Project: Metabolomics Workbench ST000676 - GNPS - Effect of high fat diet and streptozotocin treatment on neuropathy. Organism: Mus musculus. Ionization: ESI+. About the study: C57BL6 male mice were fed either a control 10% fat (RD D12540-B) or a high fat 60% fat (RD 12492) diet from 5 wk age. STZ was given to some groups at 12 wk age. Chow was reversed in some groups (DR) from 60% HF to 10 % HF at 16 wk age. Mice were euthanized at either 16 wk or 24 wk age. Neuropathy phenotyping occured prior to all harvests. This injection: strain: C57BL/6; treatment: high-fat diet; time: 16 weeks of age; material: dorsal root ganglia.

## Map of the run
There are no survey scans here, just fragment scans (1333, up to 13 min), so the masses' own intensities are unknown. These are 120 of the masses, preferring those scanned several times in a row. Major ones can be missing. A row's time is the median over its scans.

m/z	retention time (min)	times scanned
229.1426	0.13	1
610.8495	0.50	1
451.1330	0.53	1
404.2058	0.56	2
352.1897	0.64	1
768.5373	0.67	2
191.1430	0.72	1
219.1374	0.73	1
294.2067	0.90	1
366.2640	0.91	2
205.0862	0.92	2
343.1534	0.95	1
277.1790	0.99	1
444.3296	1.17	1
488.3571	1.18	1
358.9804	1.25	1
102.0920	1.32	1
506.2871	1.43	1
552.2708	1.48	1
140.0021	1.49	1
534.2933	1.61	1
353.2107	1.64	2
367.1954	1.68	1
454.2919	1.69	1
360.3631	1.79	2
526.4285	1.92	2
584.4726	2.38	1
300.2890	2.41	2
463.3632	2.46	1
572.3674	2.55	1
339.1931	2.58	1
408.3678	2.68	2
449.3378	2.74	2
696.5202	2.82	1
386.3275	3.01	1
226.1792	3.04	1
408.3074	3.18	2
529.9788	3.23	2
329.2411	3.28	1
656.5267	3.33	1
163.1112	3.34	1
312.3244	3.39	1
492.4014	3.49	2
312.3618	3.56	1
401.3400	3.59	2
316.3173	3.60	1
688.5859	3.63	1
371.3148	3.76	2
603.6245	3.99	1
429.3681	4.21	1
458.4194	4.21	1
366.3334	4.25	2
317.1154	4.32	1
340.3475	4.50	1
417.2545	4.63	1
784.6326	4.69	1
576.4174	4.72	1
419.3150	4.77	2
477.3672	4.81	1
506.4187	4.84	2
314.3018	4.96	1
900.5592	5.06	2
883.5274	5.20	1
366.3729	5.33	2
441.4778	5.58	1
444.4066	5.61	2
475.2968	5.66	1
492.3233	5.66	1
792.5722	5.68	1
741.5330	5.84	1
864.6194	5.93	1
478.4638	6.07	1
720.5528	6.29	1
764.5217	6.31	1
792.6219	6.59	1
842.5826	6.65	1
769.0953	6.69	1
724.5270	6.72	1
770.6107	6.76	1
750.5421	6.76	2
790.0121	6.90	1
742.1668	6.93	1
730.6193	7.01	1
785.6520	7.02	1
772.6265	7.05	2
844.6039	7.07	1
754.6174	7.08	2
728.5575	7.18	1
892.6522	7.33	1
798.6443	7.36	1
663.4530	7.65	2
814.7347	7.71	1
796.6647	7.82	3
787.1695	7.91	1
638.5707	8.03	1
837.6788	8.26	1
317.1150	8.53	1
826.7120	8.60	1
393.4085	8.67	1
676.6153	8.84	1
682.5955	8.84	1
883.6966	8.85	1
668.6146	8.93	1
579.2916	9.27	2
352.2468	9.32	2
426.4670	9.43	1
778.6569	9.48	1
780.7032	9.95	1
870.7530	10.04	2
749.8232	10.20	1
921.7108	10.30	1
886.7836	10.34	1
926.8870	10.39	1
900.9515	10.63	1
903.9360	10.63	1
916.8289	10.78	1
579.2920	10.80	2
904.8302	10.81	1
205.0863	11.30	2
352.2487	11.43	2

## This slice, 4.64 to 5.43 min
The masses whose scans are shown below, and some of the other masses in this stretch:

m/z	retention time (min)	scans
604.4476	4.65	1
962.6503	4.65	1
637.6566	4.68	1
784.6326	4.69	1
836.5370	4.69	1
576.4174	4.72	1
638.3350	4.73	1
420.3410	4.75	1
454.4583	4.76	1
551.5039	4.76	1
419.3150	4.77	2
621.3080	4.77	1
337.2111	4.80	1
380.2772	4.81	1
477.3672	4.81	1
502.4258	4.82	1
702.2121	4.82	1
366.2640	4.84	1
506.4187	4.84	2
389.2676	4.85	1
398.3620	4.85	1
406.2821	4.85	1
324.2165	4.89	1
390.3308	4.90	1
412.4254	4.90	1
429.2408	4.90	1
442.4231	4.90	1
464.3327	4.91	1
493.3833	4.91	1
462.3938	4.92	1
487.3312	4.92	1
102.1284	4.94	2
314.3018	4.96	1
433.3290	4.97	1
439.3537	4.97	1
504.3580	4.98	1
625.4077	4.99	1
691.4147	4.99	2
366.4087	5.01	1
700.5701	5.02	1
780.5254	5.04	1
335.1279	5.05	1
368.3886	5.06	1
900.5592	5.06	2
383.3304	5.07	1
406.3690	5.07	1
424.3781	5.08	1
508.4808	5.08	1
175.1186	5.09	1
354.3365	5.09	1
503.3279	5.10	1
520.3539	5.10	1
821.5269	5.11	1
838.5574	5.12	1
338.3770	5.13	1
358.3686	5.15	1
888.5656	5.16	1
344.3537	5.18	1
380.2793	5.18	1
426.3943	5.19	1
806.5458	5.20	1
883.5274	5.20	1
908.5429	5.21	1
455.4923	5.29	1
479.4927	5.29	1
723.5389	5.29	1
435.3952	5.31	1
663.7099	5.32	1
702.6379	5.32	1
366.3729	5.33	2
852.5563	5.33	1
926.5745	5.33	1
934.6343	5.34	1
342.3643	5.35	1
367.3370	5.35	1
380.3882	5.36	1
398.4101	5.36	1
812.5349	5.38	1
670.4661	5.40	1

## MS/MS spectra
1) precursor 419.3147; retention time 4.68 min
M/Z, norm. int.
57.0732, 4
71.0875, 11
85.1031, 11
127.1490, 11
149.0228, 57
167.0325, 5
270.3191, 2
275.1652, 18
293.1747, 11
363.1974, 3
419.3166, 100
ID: Assigned product ions: 293.1747 C17H25O4+, 275.1652 C17H23O3+, 149.0228 C8H5O3+, 127.1490 C9H19+. Likely Diisononyl phthalate, CC(C)CCCCCCOC(=O)c1ccccc1C(=O)OCCCCCCC(C)C or a close isomer (C26H42O4, [M+H]+).

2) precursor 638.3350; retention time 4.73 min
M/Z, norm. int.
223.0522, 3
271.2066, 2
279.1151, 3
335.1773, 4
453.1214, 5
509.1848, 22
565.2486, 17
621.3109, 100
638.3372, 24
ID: Losses from the precursor: NH3 to 621.3109. Fragments: 621.3109 C33H51O7P2+, 509.1848 C25H35O7P2+. Ion formula probably C33H54NO7P2+.
Possible structures for C33H50O7P2 [M+NH4]+ (probability): CC(C)(C)c1ccc(OP2OCC3(CO2)COP(=O)(Oc2ccc(C(C)(C)C)cc2C(C)(C)C)OC3)c(C(C)(C)C)c1 0.39 | other 0.61

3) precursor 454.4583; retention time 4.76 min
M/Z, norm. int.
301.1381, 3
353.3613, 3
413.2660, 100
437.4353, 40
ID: Ion formula probably C29H60NO2+. Much of the strong signal is not assigned to this ion.

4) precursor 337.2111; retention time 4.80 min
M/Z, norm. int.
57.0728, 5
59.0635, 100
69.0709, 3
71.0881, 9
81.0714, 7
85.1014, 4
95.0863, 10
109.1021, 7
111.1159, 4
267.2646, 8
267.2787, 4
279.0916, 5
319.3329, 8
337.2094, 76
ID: Small ions: 109.1021 C8H13+, 95.0863 C7H11+. Formula: undetermined. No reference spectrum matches.

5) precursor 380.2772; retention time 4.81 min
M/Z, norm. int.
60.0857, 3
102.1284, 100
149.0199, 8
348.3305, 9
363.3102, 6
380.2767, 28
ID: Small ions: 102.1284 C6H16N+. Candidate ion formulas, none certain: C22H38NO4+, score 0.17. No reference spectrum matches.

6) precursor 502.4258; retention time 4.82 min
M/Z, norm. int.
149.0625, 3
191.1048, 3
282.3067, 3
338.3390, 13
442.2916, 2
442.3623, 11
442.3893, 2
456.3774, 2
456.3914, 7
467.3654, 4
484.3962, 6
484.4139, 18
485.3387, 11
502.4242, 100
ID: Ion formula probably C32H56NO3+. A better scan would help confirm this.

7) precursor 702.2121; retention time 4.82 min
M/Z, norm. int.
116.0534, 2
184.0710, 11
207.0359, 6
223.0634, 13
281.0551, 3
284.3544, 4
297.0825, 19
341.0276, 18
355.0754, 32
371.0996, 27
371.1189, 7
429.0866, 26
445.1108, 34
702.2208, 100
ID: Likely siloxane background ion. A better scan would help confirm this.

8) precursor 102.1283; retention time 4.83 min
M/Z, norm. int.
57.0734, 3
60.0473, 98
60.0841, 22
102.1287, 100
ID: Ion formula probably C6H16N+.

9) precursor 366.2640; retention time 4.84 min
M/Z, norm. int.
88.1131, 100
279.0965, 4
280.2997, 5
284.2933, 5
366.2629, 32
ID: Ion formula probably C21H36NO4+. A better scan would help confirm this.

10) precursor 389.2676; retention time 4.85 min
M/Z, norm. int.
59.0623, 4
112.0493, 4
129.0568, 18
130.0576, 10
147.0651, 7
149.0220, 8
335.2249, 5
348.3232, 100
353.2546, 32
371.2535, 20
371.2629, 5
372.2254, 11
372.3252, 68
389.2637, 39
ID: Composition C24H37O4+; not identified further. A better scan would help confirm this. Much of the strong signal is not assigned to this ion.

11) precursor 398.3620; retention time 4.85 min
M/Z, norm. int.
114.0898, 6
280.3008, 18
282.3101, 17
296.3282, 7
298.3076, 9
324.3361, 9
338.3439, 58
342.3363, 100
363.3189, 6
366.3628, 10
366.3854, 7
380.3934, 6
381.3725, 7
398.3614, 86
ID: Ion formula probably C24H48NO3+. A better scan would help confirm this.

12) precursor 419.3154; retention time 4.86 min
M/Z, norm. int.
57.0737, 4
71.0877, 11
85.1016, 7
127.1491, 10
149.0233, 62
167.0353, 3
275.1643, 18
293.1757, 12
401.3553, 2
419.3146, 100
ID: Assigned ions: 275.1643 C17H23O3+, 149.0233 C8H5O3+. Likely Diisononyl phthalate, CC(C)CCCCCCOC(=O)c1ccccc1C(=O)OCCCCCCC(C)C or a close isomer (C26H42O4, [M+H]+).

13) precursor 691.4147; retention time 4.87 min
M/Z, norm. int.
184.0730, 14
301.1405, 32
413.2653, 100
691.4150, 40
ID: Ion formula probably C40H60NaO8+. A better scan would help confirm this.

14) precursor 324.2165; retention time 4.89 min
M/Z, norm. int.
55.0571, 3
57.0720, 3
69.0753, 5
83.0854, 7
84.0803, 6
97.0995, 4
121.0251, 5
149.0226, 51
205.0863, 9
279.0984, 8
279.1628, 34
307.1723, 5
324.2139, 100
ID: Composition C18H30NO4+; not identified further. A better scan would help confirm this.

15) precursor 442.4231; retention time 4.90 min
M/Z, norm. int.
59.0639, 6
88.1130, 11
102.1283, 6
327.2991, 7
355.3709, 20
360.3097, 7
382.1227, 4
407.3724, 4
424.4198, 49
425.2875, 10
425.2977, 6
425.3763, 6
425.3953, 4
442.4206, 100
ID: Assigned product ions: 102.1283 C6H16N+, 88.1130 C5H14N+. Ion formula probably C27H56NO3+.

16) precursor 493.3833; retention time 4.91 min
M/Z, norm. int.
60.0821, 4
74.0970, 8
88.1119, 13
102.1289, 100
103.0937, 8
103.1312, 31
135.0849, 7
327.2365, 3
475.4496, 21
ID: Small ions: 88.1119 C5H14N+, 74.0970 C4H12N+. Formula: undetermined. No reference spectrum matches.

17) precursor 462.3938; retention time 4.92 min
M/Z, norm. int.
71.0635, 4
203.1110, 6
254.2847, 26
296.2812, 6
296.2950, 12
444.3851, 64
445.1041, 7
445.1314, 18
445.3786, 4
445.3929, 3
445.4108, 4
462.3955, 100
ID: Losses from the precursor: H2O to 444.3851. Fragment formulas: 444.3851 C29H50NO2+, 296.2950 C19H38NO+, 254.2847 C17H36N+. Ion formula probably C29H52NO3+.

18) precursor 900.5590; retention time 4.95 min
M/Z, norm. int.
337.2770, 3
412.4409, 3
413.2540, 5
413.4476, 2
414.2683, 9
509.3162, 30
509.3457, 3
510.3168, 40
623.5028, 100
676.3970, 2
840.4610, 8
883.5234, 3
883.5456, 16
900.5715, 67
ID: Fragments: 510.3168 C24H49NO8P+, 413.2540 C22H37O7+. Ion formula probably C47H83NO13P+.

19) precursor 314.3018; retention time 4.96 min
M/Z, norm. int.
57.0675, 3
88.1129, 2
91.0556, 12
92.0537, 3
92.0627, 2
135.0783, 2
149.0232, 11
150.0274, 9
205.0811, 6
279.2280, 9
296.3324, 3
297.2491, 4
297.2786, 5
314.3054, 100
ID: Small ions: 88.1129 C5H14N+. Formula: undetermined. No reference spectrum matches.

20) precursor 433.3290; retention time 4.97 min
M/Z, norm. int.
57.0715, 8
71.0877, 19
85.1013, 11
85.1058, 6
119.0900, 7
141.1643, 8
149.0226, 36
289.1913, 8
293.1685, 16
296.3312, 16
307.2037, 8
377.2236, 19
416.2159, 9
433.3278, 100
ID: Small ions: 141.1643 C10H21+, 85.1013 C6H13+. Formula: undetermined. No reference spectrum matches.

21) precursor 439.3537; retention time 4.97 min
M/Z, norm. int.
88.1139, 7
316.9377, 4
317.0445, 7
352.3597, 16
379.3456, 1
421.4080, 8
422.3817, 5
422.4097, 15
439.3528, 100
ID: Composition C28H48NaO2+; not identified further. This ion alone may not settle the call.

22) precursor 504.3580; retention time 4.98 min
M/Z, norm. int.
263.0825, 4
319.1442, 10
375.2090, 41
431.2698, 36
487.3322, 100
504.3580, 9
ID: Losses from the precursor: NH3 to 487.3322. Ion formula probably C30H51NO3P+. This ion alone may not settle the call.

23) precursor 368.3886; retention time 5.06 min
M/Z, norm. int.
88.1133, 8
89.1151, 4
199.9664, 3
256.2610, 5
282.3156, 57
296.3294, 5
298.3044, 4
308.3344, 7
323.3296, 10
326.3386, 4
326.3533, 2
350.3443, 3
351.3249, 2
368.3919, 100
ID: Candidate ion formulas, none certain: C24H50NO+, score 0.86. The first would be C24H49NO as [M+H]+. If C24H50NO+: fragment formulas: 323.3296 C22H43O+, 296.3294 C20H42N+, 282.3156 C19H40N+. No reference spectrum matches.

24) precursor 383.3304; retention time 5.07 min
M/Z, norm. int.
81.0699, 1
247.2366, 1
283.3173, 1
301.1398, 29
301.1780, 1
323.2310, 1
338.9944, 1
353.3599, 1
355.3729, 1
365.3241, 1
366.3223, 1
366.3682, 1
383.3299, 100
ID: Ion formula probably C27H43O+. The call may need more than this one scan.

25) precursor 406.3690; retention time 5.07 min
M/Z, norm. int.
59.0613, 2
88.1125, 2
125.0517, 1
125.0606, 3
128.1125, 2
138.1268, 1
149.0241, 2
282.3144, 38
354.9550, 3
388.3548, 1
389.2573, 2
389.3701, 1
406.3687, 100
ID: C26H48NO2+; most likely C26H47NO2 as [M+H]+. No structure assigned. A better scan would help confirm this.

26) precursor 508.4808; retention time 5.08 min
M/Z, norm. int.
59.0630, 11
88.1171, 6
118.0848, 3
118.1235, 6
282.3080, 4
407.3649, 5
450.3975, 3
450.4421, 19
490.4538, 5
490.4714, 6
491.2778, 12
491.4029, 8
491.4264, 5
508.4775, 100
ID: Losses from the precursor: H2O to 490.4714. Small ions: 118.1235 C6H16NO+. Formula: undetermined. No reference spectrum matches.

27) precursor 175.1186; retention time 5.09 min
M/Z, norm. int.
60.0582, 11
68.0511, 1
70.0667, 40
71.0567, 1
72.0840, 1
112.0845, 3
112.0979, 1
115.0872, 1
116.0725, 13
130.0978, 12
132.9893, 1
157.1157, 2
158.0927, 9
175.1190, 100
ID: Losses from the precursor: NH3 to 158.0927, CH3NO to 130.0978. Composition C6H15N4O2+; not identified further. A better scan would help confirm this.

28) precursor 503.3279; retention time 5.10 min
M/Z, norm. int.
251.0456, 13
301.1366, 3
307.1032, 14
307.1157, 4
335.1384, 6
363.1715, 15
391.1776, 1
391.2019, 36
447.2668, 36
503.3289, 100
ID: Losses from the precursor: C4H8 to 447.2668. Assigned ions: 447.2668 C26H40O4P+, 391.2019 C22H32O4P+, 363.1715 C20H28O4P+. [M+H]+ of C30H47O4P; best candidate, uncertain: bis(2,4-ditert-butylphenyl) ethyl phosphate, CCOP(=O)(Oc1ccc(C(C)(C)C)cc1C(C)(C)C)Oc1ccc(C(C)(C)C)cc1C(C)(C)C. Class: Organic phosphoric acids and derivatives.
Possible structures for C30H47O4P [M+H]+ (probability): bis(2,4-ditert-butylphenyl) ethyl phosphate, CCOP(=O)(Oc1ccc(C(C)(C)C)cc1C(C)(C)C)Oc1ccc(C(C)(C)C)cc1C(C)(C)C 0.64 | other 0.36

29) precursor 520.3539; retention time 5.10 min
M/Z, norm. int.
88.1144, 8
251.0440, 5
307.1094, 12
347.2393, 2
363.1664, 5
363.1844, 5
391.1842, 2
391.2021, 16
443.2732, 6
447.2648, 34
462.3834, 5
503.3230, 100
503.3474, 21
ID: Comes out with scan 28, and the two masses fit one molecule, C30H47O4P, as [M+H]+ there and [M+NH4]+ here. The ion is then C30H51NO4P+.

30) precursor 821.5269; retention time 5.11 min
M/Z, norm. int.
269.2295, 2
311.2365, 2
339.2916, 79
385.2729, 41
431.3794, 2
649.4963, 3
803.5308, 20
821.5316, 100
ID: Ion formula probably C46H78O10P+. This ion alone may not settle the call.

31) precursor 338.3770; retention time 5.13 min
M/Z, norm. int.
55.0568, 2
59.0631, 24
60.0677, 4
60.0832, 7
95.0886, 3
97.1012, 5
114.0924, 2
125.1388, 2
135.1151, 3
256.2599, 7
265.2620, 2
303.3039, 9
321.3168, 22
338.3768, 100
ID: Ion formula probably C23H48N+. This ion alone may not settle the call.

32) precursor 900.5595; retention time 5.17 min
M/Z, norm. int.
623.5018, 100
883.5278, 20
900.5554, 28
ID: C47H83NO13P+; most likely C47H79O13P as [M+NH4]+. No structure assigned. Class: Glycerophospholipids.

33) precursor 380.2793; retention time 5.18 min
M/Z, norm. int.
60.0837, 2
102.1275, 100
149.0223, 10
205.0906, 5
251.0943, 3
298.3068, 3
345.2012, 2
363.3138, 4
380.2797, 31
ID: Small ions: 102.1275 C6H16N+. Candidate ion formulas, none certain: C22H38NO4+, score 0.61. The first would be C22H37NO4 as [M+H]+. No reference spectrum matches.

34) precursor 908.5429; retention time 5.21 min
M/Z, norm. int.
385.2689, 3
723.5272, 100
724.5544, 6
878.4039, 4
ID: Ion formula probably C52H79NO10P+. A better scan would help confirm this.

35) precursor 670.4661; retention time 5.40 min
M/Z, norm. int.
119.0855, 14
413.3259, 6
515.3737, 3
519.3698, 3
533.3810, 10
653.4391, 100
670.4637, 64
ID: Fragments: 653.4391 C40H61O7+, 533.3810 C32H53O6+, 413.3259 C24H45O5+, 119.0855 C9H11+. Ion formula probably C40H64NO7+.

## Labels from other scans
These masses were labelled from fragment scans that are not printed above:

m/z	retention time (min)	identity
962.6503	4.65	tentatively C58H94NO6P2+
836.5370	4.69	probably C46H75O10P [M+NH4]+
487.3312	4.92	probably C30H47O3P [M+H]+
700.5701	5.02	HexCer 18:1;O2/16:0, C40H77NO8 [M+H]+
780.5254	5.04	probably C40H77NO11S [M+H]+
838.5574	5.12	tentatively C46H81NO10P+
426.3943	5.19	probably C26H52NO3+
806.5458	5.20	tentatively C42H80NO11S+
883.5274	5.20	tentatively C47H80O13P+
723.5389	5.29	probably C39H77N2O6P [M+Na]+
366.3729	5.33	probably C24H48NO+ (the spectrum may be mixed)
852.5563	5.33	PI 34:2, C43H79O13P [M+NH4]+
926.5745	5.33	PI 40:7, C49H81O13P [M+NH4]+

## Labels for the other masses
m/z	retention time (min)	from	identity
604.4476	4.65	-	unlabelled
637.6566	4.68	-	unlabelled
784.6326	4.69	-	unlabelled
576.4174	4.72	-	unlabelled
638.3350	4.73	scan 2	tentatively C33H54NO7P2+
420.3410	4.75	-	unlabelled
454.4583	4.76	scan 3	tentatively C29H60NO2+ (the spectrum may be mixed)
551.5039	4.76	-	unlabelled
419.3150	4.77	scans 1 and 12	likely Diisononyl phthalate or an isomer, C26H42O4 [M+H]+, usually a lab contaminant
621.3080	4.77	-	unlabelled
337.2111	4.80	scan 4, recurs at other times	unlabelled (perhaps background, or a peak's tail)
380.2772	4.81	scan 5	unlabelled
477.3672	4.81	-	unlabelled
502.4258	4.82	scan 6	tentatively C32H56NO3+
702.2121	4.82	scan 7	probably a siloxane background ion
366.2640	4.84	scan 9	tentatively C21H36NO4+
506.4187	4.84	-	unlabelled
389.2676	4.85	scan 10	probably C24H37O4+ (the spectrum may be mixed)
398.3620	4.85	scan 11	tentatively C24H48NO3+
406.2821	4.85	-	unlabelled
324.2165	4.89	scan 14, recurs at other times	probably C18H30NO4+ (perhaps background, or a peak's tail)
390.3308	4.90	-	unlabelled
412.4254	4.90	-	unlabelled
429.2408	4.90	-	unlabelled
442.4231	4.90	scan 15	tentatively C27H56NO3+
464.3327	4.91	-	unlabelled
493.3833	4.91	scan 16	unlabelled
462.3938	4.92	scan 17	tentatively C29H52NO3+
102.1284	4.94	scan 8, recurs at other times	tentatively C6H16N+ (perhaps background, or a peak's tail)
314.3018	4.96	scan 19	unlabelled
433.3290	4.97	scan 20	unlabelled
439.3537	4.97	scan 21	probably C28H48NaO2+
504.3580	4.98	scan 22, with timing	probably [M+NH4]+ of the molecule that gives 487.3312 (C30H47O3P)
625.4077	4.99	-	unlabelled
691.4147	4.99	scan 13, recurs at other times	tentatively C40H60NaO8+ (perhaps background, or a peak's tail)
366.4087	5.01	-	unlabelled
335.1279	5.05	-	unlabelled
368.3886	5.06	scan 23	unlabelled
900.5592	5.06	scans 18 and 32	probably C47H79O13P [M+NH4]+
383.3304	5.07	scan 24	tentatively C27H43O+
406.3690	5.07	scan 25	probably C26H47NO2 [M+H]+
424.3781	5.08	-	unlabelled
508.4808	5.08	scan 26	unlabelled
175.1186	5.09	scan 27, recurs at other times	probably C6H15N4O2+ (perhaps background, or a peak's tail)
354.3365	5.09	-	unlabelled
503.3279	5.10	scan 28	tentatively bis(2,4-ditert-butylphenyl) ethyl phosphate, C30H47O4P [M+H]+, usually a lab contaminant
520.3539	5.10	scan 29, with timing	probably [M+NH4]+ of the molecule that gives 503.3279 (tentatively bis(2,4-ditert-butylphenyl) ethyl phosphate), usually a lab contaminant
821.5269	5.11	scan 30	tentatively C46H78O10P+
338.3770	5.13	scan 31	tentatively C23H48N+
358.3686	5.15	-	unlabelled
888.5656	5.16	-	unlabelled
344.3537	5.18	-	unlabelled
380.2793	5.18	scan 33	unlabelled
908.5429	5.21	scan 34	tentatively C52H79NO10P+
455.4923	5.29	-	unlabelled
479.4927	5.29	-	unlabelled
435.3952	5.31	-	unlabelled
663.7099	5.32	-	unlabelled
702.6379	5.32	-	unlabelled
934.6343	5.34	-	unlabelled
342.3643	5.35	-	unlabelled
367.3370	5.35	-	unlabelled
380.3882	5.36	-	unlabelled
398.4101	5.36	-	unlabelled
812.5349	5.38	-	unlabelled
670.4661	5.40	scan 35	tentatively C40H64NO7+

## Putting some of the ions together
- At 4.92 min, 2 masses probably come from one molecule, C30H47O3P: 487.3312 [M+H]+ and 504.3580 [M+NH4]+.
- At 5.10 min, 2 masses probably come from one molecule, tentatively bis(2,4-ditert-butylphenyl) ethyl phosphate (C30H47O4P), usually a lab contaminant: 503.3279 [M+H]+ and 520.3539 [M+NH4]+.